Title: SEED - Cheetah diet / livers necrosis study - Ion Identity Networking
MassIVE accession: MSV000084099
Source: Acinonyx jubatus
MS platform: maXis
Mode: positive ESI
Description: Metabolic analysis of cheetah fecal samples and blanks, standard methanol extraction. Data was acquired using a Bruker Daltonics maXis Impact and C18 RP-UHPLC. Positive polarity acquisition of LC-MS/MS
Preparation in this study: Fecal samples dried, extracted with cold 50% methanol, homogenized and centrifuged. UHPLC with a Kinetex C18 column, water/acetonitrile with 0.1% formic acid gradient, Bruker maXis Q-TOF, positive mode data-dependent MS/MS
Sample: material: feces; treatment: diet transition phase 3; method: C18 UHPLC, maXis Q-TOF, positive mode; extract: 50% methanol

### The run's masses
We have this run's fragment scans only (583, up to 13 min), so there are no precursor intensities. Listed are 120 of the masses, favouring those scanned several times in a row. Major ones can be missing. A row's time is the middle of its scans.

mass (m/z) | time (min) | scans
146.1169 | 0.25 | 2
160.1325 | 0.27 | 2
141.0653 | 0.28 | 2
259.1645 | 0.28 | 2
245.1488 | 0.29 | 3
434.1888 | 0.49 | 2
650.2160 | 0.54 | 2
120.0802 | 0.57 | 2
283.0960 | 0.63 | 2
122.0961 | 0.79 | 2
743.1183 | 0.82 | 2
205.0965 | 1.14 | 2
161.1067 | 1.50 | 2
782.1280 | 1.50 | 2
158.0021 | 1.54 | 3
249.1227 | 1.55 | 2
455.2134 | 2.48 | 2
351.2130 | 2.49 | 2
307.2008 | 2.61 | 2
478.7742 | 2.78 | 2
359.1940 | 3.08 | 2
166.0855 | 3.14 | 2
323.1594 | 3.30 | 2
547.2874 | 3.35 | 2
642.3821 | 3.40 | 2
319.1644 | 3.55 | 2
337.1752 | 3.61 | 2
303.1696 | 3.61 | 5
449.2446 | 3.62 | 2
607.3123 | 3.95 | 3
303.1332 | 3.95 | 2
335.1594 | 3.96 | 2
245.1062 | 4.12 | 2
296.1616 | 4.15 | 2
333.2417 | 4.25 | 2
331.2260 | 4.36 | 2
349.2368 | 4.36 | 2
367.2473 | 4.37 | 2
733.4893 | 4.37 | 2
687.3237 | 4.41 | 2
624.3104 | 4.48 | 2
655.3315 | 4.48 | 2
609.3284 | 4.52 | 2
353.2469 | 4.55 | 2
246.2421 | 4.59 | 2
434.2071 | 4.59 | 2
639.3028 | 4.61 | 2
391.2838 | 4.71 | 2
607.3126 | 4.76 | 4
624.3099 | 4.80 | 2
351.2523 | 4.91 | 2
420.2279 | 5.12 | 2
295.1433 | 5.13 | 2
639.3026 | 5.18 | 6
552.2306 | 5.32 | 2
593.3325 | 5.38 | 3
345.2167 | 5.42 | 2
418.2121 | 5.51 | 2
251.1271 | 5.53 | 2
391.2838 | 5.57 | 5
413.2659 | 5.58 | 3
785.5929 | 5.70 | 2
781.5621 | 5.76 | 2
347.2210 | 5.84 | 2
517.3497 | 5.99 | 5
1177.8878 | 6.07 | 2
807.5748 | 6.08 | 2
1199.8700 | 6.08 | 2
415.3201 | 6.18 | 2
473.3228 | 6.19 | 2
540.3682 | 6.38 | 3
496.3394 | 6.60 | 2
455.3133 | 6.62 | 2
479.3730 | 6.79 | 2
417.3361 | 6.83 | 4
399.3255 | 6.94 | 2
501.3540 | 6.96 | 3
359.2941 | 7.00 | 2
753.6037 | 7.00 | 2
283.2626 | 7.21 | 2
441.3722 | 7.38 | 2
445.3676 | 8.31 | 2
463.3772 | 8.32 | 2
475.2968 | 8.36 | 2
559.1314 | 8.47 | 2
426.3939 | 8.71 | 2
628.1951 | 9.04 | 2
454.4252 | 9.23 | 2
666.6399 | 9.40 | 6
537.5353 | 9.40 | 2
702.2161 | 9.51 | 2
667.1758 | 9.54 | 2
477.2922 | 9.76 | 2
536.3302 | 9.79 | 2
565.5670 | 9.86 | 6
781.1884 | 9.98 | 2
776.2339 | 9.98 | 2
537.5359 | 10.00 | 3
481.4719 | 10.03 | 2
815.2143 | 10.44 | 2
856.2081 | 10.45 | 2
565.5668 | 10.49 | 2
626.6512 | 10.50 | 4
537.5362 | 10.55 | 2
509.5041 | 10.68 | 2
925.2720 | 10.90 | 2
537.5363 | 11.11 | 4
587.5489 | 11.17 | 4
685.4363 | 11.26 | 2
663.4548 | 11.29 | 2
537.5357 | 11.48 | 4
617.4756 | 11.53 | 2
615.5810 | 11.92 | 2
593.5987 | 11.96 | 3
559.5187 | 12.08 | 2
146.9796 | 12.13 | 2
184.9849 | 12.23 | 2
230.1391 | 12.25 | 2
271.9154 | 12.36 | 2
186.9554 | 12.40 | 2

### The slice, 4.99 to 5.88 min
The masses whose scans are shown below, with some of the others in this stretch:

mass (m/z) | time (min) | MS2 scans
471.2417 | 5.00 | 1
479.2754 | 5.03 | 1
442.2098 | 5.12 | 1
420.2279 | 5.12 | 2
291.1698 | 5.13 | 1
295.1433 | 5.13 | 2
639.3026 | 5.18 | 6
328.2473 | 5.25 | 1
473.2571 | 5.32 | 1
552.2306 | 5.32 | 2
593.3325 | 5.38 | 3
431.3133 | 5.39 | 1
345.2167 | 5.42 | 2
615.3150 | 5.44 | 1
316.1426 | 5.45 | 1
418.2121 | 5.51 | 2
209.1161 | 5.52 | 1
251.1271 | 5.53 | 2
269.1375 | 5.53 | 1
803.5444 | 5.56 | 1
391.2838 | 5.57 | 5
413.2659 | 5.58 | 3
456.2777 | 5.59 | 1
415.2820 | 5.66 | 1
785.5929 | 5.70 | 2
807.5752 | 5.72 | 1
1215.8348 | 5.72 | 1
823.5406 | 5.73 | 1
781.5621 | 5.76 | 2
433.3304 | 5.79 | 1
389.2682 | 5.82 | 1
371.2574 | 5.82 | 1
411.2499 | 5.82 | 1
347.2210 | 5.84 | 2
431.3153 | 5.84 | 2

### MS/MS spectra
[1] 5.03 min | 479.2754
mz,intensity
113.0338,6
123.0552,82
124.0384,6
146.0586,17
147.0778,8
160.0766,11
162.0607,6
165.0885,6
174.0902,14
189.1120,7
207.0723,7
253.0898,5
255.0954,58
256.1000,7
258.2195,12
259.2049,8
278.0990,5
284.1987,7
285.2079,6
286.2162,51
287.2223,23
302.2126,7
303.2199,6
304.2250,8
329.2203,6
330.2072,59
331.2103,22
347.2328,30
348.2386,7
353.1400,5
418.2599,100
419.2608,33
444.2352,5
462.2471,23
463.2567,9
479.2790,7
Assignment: Ion formula C25H39N2O7+; adduct and structure open. Estimated probability 0.92.
Assigned peaks:
  m/z 113.0338 C4H5N2O2+
  m/z 123.0552 C6H7N2O+
  m/z 124.0384 C6H6NO2+
  m/z 146.0586 C9H8NO+
  m/z 174.0902 C11H12NO+
  m/z 189.1120 C9H17O4+
  m/z 255.0954 C11H15N2O5+
  m/z 258.2195 C18H28N+
  m/z 259.2049 C18H27O+
  m/z 284.1987 C19H26NO+ loss of C6H13NO6
  m/z 286.2162 C19H28NO+ loss of C6H11NO6
  m/z 304.2250 C19H30NO2+ loss of C6H9NO5
  m/z 329.2203 C20H29N2O2+ loss of C5H10O5
  m/z 330.2072 C23H26N2+•
  m/z 347.2328 C20H31N2O3+ loss of C5H8O4
  m/z 444.2352 C25H34NO6+ loss of H2O + NH3
  m/z 462.2471 C25H36NO7+ loss of NH3

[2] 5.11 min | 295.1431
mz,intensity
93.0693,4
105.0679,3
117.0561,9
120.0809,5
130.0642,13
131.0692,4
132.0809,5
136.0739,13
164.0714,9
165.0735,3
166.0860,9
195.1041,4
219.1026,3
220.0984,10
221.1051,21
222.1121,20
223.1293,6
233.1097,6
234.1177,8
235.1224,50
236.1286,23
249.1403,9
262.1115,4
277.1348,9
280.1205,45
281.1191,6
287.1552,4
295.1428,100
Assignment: Likely formula C18H18N2O2 ([M+H]+, ion C18H19N2O2+). Estimated probability 0.91. Class: Indoles and derivatives.
Assigned peaks:
  m/z 93.0693 C7H9+
  m/z 117.0561 C8H7N+•
  m/z 120.0809 C8H10N+ loss of C10H9NO2
  m/z 130.0642 C9H8N+ loss of C9H11NO2
  m/z 132.0809 C9H10N+ loss of C9H9NO2
  m/z 166.0860 C9H12NO2+ loss of C9H7N
  m/z 220.0984 C15H12N2+•
  m/z 235.1224 C16H15N2+ loss of C2H4O2
  m/z 280.1205 C17H16N2O2+•
  m/z 295.1428 C18H19N2O2+ (precursor)

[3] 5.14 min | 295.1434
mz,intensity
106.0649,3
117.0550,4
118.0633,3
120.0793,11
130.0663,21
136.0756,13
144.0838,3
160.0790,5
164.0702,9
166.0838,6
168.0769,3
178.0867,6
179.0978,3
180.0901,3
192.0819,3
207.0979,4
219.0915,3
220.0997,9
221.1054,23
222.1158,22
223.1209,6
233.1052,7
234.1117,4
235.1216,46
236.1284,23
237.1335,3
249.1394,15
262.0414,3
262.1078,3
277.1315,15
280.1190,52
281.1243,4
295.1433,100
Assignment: Ion formula C18H19N2O2+; adduct and structure open. Estimated probability 0.99. Class: Indoles and derivatives.
Assigned peaks:
  m/z 106.0649 C7H8N+ loss of C11H11NO2
  m/z 136.0756 C8H10NO+ loss of C10H9NO
  m/z 164.0702 C9H10NO2+ loss of C9H9N
  m/z 219.0915 C15H11N2+ loss of C3H8O2
  m/z 220.0997 C15H12N2+•
  m/z 221.1054 C15H13N2+ loss of C3H6O2
  m/z 233.1052 C16H13N2+ loss of C2H6O2
  m/z 235.1216 C16H15N2+ loss of C2H4O2
  m/z 277.1315 C18H17N2O+ loss of H2O
  m/z 280.1190 C17H16N2O2+•
  m/z 295.1433 C18H19N2O2+ (precursor)

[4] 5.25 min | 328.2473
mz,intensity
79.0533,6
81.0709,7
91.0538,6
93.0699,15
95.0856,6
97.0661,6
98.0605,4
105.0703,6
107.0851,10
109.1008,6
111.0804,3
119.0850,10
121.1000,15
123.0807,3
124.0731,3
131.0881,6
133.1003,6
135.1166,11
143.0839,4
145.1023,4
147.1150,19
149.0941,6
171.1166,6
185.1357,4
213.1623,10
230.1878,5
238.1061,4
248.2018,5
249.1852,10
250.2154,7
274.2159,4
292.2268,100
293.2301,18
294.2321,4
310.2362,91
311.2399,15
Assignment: Tentatively the lipid NAE 16:2;O2 (C18H33NO4, [M+H]+). Estimated probability 0.64.
Assigned peaks:
  m/z 79.0533 C6H7+
  m/z 91.0538 C7H7+
  m/z 93.0699 C7H9+
  m/z 95.0856 C7H11+
  m/z 98.0605 C5H8NO+
  m/z 105.0703 C8H9+
  m/z 107.0851 C8H11+
  m/z 109.1008 C8H13+
  m/z 119.0850 C9H11+
  m/z 121.1000 C9H13+
  m/z 133.1003 C10H13+
  m/z 135.1166 C10H15+ loss of C8H19NO4
  m/z 171.1166 C13H15+
  m/z 213.1623 C16H21+
  m/z 249.1852 C16H25O2+
  m/z 250.2154 C16H28NO+ loss of C2H6O3
  m/z 292.2268 C18H30NO2+ loss of 2 H2O
  m/z 310.2362 C18H32NO3+ loss of H2O

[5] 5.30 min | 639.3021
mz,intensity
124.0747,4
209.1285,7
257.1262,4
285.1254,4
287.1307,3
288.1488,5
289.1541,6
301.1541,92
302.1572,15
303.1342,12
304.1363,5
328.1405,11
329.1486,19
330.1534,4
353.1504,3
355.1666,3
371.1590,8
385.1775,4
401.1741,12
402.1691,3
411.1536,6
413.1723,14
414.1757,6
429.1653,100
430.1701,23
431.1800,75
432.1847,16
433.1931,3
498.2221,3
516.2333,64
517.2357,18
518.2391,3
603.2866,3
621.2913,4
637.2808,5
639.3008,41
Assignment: Formula candidates: C33H43N4O9+ 0.09.

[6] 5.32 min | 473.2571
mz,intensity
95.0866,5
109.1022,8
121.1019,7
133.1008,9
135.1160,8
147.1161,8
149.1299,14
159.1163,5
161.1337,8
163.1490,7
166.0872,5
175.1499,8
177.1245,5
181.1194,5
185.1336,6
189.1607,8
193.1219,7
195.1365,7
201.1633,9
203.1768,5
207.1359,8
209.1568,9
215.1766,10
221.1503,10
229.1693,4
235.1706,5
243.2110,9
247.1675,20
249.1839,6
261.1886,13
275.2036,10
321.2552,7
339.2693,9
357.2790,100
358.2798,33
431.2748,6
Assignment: Level 2: Ursodeoxycholic acid 3-sulfate | C24H40O7S | [M+H]+ | CC(CCC(=O)O)C1CCC2C3C(O)CC4CC(OS(=O)(=O)O)CCC4(C)C3CCC12C Alternative with the same formula: CC(CCC(=O)O)C1CCC2C3CCC4CC(OS(=O)(=O)O)CCC4(C)C3CC(O)C12C.
Assigned peaks:
  m/z 133.1008 C10H13+
  m/z 135.1160 C10H15+
  m/z 147.1161 C11H15+
  m/z 159.1163 C12H15+
  m/z 175.1499 C10H23S+
  m/z 193.1219 C12H17O2+
  m/z 195.1365 C12H19O2+
  m/z 201.1633 C15H21+
  m/z 235.1706 C12H27O2S+
  m/z 243.2110 C18H27+
  m/z 247.1675 C16H23O2+
  m/z 249.1839 C16H25O2+
  m/z 261.1886 C14H29O2S+
  m/z 275.2036 C15H31O2S+ loss of C9H10O5
  m/z 339.2693 C21H39OS+ loss of C3H2O6
  m/z 357.2790 C21H41O2S+ loss of C3O5

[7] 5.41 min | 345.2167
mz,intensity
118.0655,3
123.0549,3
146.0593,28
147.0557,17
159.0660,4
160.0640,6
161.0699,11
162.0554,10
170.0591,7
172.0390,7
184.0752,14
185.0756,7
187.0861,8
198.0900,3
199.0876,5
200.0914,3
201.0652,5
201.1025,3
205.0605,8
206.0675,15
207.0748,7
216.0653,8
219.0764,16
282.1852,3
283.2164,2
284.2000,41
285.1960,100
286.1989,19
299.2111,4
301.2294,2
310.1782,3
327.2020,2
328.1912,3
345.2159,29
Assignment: Likely formula C20H28N2O3 ([M+H]+, ion C20H29N2O3+). Estimated probability 0.86.
Assigned peaks:
  m/z 146.0593 C9H8NO+ loss of C11H21NO2
  m/z 161.0699 C9H9N2O+ loss of C11H20O2
  m/z 170.0591 C11H8NO+ loss of C9H21NO2
  m/z 172.0390 C10H6NO2+ loss of C10H23NO
  m/z 184.0752 C12H10NO+ loss of C8H19NO2
  m/z 187.0861 C11H11N2O+ loss of C9H18O2
  m/z 201.0652 C11H9N2O2+ loss of C9H20O
  m/z 205.0605 C10H9N2O3+ loss of C10H20
  m/z 206.0675 C10H10N2O3+•
  m/z 207.0748 C10H11N2O3+ loss of C10H18
  m/z 216.0653 C12H10NO3+ loss of C8H19N
  m/z 219.0764 C11H11N2O3+ loss of C9H18
  m/z 284.2000 C19H26NO+ loss of CH3NO2
  m/z 285.1960 C18H25N2O+ loss of C2H4O2
  m/z 299.2111 C19H27N2O+ loss of CH2O2
  m/z 345.2159 C20H29N2O3+ (precursor)

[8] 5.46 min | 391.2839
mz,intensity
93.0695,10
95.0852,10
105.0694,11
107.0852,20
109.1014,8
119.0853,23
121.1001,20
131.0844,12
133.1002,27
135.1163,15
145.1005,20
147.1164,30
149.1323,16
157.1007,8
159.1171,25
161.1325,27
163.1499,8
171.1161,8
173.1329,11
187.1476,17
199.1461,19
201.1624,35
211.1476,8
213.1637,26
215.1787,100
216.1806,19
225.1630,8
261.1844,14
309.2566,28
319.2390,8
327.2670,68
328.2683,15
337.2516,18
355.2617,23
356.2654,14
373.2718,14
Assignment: Putatively 12-Ketolithocholic acid (C24H38O4, [M+H]+): CC(CCC(=O)O)C1CCC2C3CCC4CC(O)CCC4(C)C3CC(=O)C12C.
Assigned peaks:
  m/z 95.0852 C7H11+
  m/z 105.0694 C8H9+
  m/z 107.0852 C8H11+
  m/z 109.1014 C8H13+
  m/z 119.0853 C9H11+
  m/z 121.1001 C9H13+
  m/z 131.0844 C10H11+
  m/z 133.1002 C10H13+
  m/z 135.1163 C10H15+
  m/z 145.1005 C11H13+
  m/z 147.1164 C11H15+
  m/z 149.1323 C11H17+
  m/z 157.1007 C12H13+
  m/z 159.1171 C12H15+
  m/z 161.1325 C12H17+
  m/z 171.1161 C13H15+
  m/z 187.1476 C14H19+
  m/z 201.1624 C15H21+ loss of C9H18O4
  m/z 211.1476 C16H19+
  m/z 213.1637 C16H21+ loss of C8H18O4
  m/z 215.1787 C16H23+ loss of C8H16O4
  m/z 261.1844 C17H25O2+ loss of C7H14O2
  m/z 309.2566 C23H33+
  m/z 319.2390 C24H31+
  m/z 327.2670 C23H35O+ loss of CH2O2 + H2O
  m/z 337.2516 C24H33O+ loss of 3 H2O
  m/z 355.2617 C24H35O2+ loss of 2 H2O
  m/z 373.2718 C24H37O3+ loss of H2O

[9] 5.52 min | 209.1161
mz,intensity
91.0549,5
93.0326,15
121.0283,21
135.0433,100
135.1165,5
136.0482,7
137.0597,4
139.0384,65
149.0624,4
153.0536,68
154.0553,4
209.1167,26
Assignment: Likely formula C12H16O3 ([M+H]+, ion C12H17O3+). Estimated probability 0.87.
Assigned peaks:
  m/z 93.0326 C6H5O+ loss of C6H12O2
  m/z 121.0283 C7H5O2+ loss of C5H12O
  m/z 135.0433 C8H7O2+ loss of C4H10O
  m/z 135.1165 C10H15+ loss of C2H2O3
  m/z 137.0597 C8H9O2+ loss of C4H8O
  m/z 139.0384 C7H7O3+ loss of C5H10
  m/z 153.0536 C8H9O3+ loss of C4H8
  m/z 209.1167 C12H17O3+ (precursor)

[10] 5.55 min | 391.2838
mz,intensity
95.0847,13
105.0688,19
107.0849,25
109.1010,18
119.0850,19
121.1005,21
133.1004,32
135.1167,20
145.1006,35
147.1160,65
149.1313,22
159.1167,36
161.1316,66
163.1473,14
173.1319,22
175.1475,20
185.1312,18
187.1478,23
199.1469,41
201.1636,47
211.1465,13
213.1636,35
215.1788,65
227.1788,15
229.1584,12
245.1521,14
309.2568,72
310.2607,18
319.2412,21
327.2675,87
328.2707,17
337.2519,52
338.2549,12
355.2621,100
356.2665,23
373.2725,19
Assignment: 12-Ketolithocholic acid, C24H38O4, [M+H]+, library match (level 2). SMILES CC(CCC(=O)O)C1CCC2C3CCC4CC(O)CCC4(C)C3CC(=O)C12C No standard was run, so an isomer is possible.
Assigned peaks:
  m/z 95.0847 C7H11+
  m/z 105.0688 C8H9+
  m/z 107.0849 C8H11+
  m/z 109.1010 C8H13+
  m/z 119.0850 C9H11+
  m/z 121.1005 C9H13+
  m/z 133.1004 C10H13+
  m/z 135.1167 C10H15+
  m/z 145.1006 C11H13+
  m/z 147.1160 C11H15+
  m/z 149.1313 C11H17+
  m/z 159.1167 C12H15+
  m/z 161.1316 C12H17+
  m/z 163.1473 C12H19+
  m/z 173.1319 C13H17+
  m/z 175.1475 C13H19+
  m/z 185.1312 C14H17+
  m/z 187.1478 C14H19+
  m/z 199.1469 C15H19+ loss of C9H20O4
  m/z 201.1636 C15H21+ loss of C9H18O4
  m/z 211.1465 C16H19+
  m/z 213.1636 C16H21+ loss of C8H18O4
  m/z 215.1788 C16H23+ loss of C8H16O4
  m/z 227.1788 C17H23+ loss of C7H16O4
  m/z 229.1584 C16H21O+ loss of C8H18O3
  m/z 245.1521 C16H21O2+ loss of C8H18O2
  m/z 309.2568 C23H33+
  m/z 319.2412 C24H31+
  m/z 327.2675 C23H35O+ loss of CH2O2 + H2O
  m/z 337.2519 C24H33O+ loss of 3 H2O
  m/z 355.2621 C24H35O2+ loss of 2 H2O
  m/z 373.2725 C24H37O3+ loss of H2O

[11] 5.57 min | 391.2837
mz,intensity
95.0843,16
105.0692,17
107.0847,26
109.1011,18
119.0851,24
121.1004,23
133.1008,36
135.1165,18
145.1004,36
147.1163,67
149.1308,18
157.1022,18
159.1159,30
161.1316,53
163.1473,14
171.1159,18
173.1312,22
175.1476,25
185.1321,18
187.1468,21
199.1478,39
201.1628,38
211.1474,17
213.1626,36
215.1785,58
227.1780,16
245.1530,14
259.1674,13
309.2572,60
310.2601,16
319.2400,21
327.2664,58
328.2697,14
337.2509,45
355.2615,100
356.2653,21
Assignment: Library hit: 12-Ketolithocholic acid; C24H38O4; [M+H]+; CC(CCC(=O)O)C1CCC2C3CCC4CC(O)CCC4(C)C3CC(=O)C12C.
Assigned peaks:
  m/z 95.0843 C7H11+
  m/z 105.0692 C8H9+
  m/z 107.0847 C8H11+
  m/z 109.1011 C8H13+
  m/z 119.0851 C9H11+
  m/z 121.1004 C9H13+
  m/z 133.1008 C10H13+
  m/z 135.1165 C10H15+
  m/z 145.1004 C11H13+
  m/z 147.1163 C11H15+
  m/z 159.1159 C12H15+
  m/z 161.1316 C12H17+
  m/z 163.1473 C12H19+
  m/z 171.1159 C13H15+
  m/z 173.1312 C13H17+
  m/z 175.1476 C13H19+
  m/z 185.1321 C14H17+
  m/z 187.1468 C14H19+
  m/z 199.1478 C15H19+ loss of C9H20O4
  m/z 201.1628 C15H21+ loss of C9H18O4
  m/z 211.1474 C16H19+
  m/z 213.1626 C16H21+ loss of C8H18O4
  m/z 215.1785 C16H23+ loss of C8H16O4
  m/z 227.1780 C17H23+ loss of C7H16O4
  m/z 245.1530 C16H21O2+ loss of C8H18O2
  m/z 259.1674 C17H23O2+ loss of C7H16O2
  m/z 309.2572 C23H33+
  m/z 319.2400 C24H31+
  m/z 327.2664 C23H35O+ loss of CH2O2 + H2O
  m/z 337.2509 C24H33O+ loss of 3 H2O
  m/z 355.2615 C24H35O2+ loss of 2 H2O

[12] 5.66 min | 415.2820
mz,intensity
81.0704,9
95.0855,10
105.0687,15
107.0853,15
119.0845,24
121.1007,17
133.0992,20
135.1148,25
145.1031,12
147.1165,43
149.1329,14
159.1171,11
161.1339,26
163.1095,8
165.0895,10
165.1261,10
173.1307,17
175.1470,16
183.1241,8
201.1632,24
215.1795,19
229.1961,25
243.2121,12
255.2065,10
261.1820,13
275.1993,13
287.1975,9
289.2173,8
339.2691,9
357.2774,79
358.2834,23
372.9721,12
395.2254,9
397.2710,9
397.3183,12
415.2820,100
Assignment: [M+Na]+ of C24H40O4; probably Deoxycholic acid, CC(CCC(=O)O)C1CCC2C3CCC4CC(O)CCC4(C)C3CC(O)C12C or a near isomer. Estimated probability 0.90. Class: Steroids and steroid derivatives.
Chance of each structure for C24H40O4 [M+Na]+:
  0.43 Deoxycholic acid, CC(CCC(=O)O)C1CCC2C3CCC4CC(O)CCC4(C)C3CC(O)C12C
  0.06 CC(CCC(=O)O)C1CCC2C3CCC4CC(O)CCC4(C)C3C(O)CC12C
  0.05 ChenoDeoxyCholic acid, CC(CCC(=O)O)C1CCC2C3C(O)CC4CC(O)CCC4(C)C3CCC12C
  0.03 CC(CCC(=O)O)C1CC(O)C2C3CCC4CC(O)CCC4(C)C3CCC12C
  0.03 Avideoxycholic acid, CC(CCC(=O)O)C1C(O)CC2C3CCC4CC(O)CCC4(C)C3CCC21C
  0.40 something else
Assigned peaks:
  m/z 81.0704 C6H9+
  m/z 95.0855 C7H11+
  m/z 105.0687 C8H9+
  m/z 107.0853 C8H11+
  m/z 119.0845 C9H11+
  m/z 121.1007 C9H13+
  m/z 147.1165 C11H15+
  m/z 159.1171 C12H15+
  m/z 163.1095 C9H16NaO+
  m/z 165.0895 C10H13O2+
  m/z 165.1261 C11H17O+
  m/z 175.1470 C13H19+
  m/z 201.1632 C15H21+
  m/z 215.1795 C16H23+
  m/z 261.1820 C15H26NaO2+ loss of C9H14O2
  m/z 275.1993 C18H27O2+ loss of C6H13NaO2
  m/z 287.1975 C17H28NaO2+ loss of C7H12O2
  m/z 357.2774 C24H37O2+
  m/z 397.2710 C24H38NaO3+ loss of H2O
  m/z 415.2820 C24H40NaO4+ (precursor)

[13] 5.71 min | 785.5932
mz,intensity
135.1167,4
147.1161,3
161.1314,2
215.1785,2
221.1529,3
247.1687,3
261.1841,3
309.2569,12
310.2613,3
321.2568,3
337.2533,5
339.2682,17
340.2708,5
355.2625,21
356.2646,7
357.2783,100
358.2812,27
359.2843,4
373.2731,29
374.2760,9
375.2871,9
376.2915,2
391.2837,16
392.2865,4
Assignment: Comes out with scan 12, and the two masses fit one molecule, C24H40O4, as [M+Na]+ there and [2M+H]+ here. That would make the ion C48H81O8+.
Assigned peaks:
  m/z 135.1167 C10H15+
  m/z 309.2569 C23H33+
  m/z 339.2682 C24H35O+
  m/z 355.2625 C24H35O2+
  m/z 357.2783 C24H37O2+
  m/z 373.2731 C24H37O3+
  m/z 375.2871 C24H39O3+
  m/z 391.2837 C24H39O4+

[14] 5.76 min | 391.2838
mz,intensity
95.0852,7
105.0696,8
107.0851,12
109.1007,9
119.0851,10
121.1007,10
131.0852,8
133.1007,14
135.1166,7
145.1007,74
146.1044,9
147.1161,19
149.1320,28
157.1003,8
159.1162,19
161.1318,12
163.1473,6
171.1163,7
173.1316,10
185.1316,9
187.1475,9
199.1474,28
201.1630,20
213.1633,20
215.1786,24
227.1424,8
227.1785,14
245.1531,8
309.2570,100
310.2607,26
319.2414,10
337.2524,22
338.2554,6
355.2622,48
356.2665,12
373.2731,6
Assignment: Putatively 12-Ketolithocholic acid (C24H38O4, [M+H]+): CC(CCC(=O)O)C1CCC2C3CCC4CC(O)CCC4(C)C3CC(=O)C12C A positional isomer or stereoisomer could give the same spectrum. Compound class: Steroids and steroid derivatives.
Assigned peaks:
  m/z 95.0852 C7H11+
  m/z 105.0696 C8H9+
  m/z 107.0851 C8H11+
  m/z 109.1007 C8H13+
  m/z 119.0851 C9H11+
  m/z 121.1007 C9H13+
  m/z 131.0852 C10H11+
  m/z 133.1007 C10H13+
  m/z 135.1166 C10H15+
  m/z 145.1007 C11H13+
  m/z 147.1161 C11H15+
  m/z 149.1320 C11H17+
  m/z 157.1003 C12H13+
  m/z 159.1162 C12H15+
  m/z 161.1318 C12H17+
  m/z 163.1473 C12H19+
  m/z 171.1163 C13H15+
  m/z 173.1316 C13H17+
  m/z 185.1316 C14H17+
  m/z 187.1475 C14H19+
  m/z 199.1474 C15H19+ loss of C9H20O4
  m/z 201.1630 C15H21+ loss of C9H18O4
  m/z 213.1633 C16H21+ loss of C8H18O4
  m/z 215.1786 C16H23+ loss of C8H16O4
  m/z 227.1785 C17H23+ loss of C7H16O4
  m/z 245.1531 C16H21O2+ loss of C8H18O2
  m/z 309.2570 C23H33+
  m/z 319.2414 C24H31+
  m/z 337.2524 C24H33O+ loss of 3 H2O
  m/z 355.2622 C24H35O2+ loss of 2 H2O
  m/z 373.2731 C24H37O3+ loss of H2O

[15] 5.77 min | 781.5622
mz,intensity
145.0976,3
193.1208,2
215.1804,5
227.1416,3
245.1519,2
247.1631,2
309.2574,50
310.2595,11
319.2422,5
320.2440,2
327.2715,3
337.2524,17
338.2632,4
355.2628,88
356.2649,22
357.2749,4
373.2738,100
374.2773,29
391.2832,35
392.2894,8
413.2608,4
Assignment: Ion formula C48H77O8+; adduct and structure open. Estimated probability 1.00. Class: Steroids and steroid derivatives.
Assigned peaks:
  m/z 309.2574 C23H33+
  m/z 319.2422 C24H31+
  m/z 337.2524 C24H33O+
  m/z 355.2628 C24H35O2+
  m/z 373.2738 C24H37O3+
  m/z 391.2832 C24H39O4+

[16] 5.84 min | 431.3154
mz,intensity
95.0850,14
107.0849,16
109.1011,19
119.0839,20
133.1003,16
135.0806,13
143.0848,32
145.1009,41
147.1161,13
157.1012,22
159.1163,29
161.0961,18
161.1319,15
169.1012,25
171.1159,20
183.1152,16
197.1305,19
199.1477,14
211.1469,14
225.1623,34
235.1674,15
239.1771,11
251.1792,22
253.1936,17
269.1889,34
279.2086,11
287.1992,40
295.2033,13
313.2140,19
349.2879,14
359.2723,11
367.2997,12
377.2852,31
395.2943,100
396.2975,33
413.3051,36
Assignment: Ion formula C27H43O4+; adduct and structure open. Estimated probability 1.00.
Assigned peaks:
  m/z 95.0850 C7H11+
  m/z 107.0849 C8H11+
  m/z 109.1011 C8H13+
  m/z 133.1003 C10H13+
  m/z 135.0806 C9H11O+
  m/z 143.0848 C11H11+
  m/z 145.1009 C11H13+
  m/z 147.1161 C11H15+
  m/z 157.1012 C12H13+
  m/z 159.1163 C12H15+
  m/z 161.0961 C11H13O+
  m/z 161.1319 C12H17+
  m/z 169.1012 C13H13+
  m/z 171.1159 C13H15+
  m/z 183.1152 C14H15+
  m/z 199.1477 C15H19+
  m/z 211.1469 C16H19+
  m/z 225.1623 C17H21+
  m/z 235.1674 C15H23O2+ loss of C12H20O2
  m/z 253.1936 C19H25+ loss of C8H18O4
  m/z 269.1889 C19H25O+ loss of C8H18O3
  m/z 287.1992 C19H27O2+ loss of C8H16O2
  m/z 313.2140 C21H29O2+ loss of C6H14O2
  m/z 349.2879 C26H37+
  m/z 359.2723 C27H35+
  m/z 367.2997 C26H39O+ loss of CH2O2 + H2O
  m/z 395.2943 C27H39O2+ loss of 2 H2O
  m/z 413.3051 C27H41O3+ loss of H2O

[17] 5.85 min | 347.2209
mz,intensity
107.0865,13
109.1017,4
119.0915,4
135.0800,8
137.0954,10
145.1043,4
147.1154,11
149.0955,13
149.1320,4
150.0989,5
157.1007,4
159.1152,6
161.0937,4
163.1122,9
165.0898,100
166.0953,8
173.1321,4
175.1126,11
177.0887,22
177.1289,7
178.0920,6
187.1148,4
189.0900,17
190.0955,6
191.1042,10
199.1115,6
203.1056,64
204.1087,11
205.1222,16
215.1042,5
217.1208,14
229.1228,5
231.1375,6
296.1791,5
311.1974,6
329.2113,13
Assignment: Likely formula C21H30O4 ([M+H]+, ion C21H31O4+). Estimated probability 0.94.
Chance of each structure for C21H30O4 [M+H]+:
  0.13 Cc1c(C)c2c(c(C)c1O)C=CC(C)(CCCC(C)CCC(=O)O)O2 (in silico)
  0.87 something else
Assigned peaks:
  m/z 135.0800 C9H11O+
  m/z 137.0954 C9H13O+
  m/z 147.1154 C11H15+
  m/z 149.0955 C10H13O+ loss of C11H18O3
  m/z 149.1320 C11H17+ loss of C10H14O4
  m/z 159.1152 C12H15+ loss of C9H16O4
  m/z 165.0898 C10H13O2+ loss of C11H18O2
  m/z 189.0900 C12H13O2+ loss of C9H18O2
  m/z 199.1115 C14H15O+ loss of C7H16O3
  m/z 203.1056 C13H15O2+ loss of C8H16O2
  m/z 205.1222 C13H17O2+ loss of C8H14O2
  m/z 217.1208 C14H17O2+ loss of C7H14O2
  m/z 231.1375 C15H19O2+ loss of C6H12O2
  m/z 329.2113 C21H29O3+ loss of H2O

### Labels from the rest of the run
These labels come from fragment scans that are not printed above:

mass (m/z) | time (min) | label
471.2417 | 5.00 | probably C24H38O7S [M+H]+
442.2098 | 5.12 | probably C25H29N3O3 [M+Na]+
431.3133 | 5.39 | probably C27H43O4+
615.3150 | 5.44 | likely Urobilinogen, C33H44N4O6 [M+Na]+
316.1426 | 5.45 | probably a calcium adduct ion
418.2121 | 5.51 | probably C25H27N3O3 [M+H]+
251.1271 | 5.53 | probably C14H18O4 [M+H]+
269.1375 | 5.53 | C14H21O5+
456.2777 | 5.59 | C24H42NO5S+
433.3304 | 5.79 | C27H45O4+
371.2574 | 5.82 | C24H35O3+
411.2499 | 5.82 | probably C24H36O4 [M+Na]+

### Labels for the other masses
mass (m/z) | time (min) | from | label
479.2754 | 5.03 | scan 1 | C25H39N2O7+
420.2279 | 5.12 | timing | probably [M+H]+ of the molecule that gives 442.2098 (C25H29N3O3)
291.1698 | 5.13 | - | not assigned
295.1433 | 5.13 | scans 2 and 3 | probably C18H18N2O2 [M+H]+
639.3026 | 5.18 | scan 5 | not assigned
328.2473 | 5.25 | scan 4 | tentatively NAE 16:2;O2, C18H33NO4 [M+H]+
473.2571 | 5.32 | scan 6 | putatively Ursodeoxycholic acid 3-sulfate or an isomer, C24H40O7S [M+H]+
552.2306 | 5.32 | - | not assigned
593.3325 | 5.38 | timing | probably [M+H]+ of the molecule that gives 615.3150 (likely Urobilinogen)
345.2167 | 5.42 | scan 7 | probably C20H28N2O3 [M+H]+
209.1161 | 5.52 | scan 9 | probably C12H16O3 [M+H]+
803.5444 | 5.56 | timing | probably [2M+Na]+ of the molecule that gives 391.2838 (putatively 12-Ketolithocholic acid)
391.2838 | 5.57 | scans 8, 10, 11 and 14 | putatively 12-Ketolithocholic acid, C24H38O4 [M+H]+
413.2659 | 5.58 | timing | probably [M+Na]+ of the molecule that gives 391.2838 (putatively 12-Ketolithocholic acid)
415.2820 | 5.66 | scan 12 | likely Deoxycholic acid or an isomer, C24H40O4 [M+Na]+
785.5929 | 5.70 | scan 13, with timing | probably [2M+H]+ of the molecule that gives 415.2820 (likely Deoxycholic acid or an isomer)
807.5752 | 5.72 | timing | probably [2M+Na]+ of the molecule that gives 415.2820 (likely Deoxycholic acid or an isomer)
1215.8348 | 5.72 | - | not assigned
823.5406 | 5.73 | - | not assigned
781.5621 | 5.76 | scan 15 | C48H77O8+
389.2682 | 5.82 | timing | probably [M+H]+ of the molecule that gives 411.2499 (C24H36O4)
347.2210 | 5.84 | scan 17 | probably C21H30O4 [M+H]+
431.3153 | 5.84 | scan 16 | C27H43O4+

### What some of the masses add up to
- At 5.12 min, 2 masses probably come from one molecule, C25H29N3O3: 442.2098 [M+Na]+ and 420.2279 [M+H]+.
- At 5.44 min, 2 masses probably come from one molecule, likely Urobilinogen (C33H44N4O6): 615.3150 [M+Na]+ and 593.3325 [M+H]+.
- At 5.57 min, 3 masses probably come from one molecule, putatively 12-Ketolithocholic acid (C24H38O4): 391.2838 [M+H]+, 413.2659 [M+Na]+ and 803.5444 [2M+Na]+.
- At 5.66 min, 3 masses probably come from one molecule, likely Deoxycholic acid or an isomer (C24H40O4): 415.2820 [M+Na]+, 785.5929 [2M+H]+ and 807.5752 [2M+Na]+.
- At 5.82 min, 2 masses probably come from one molecule, C24H36O4: 411.2499 [M+Na]+ and 389.2682 [M+H]+.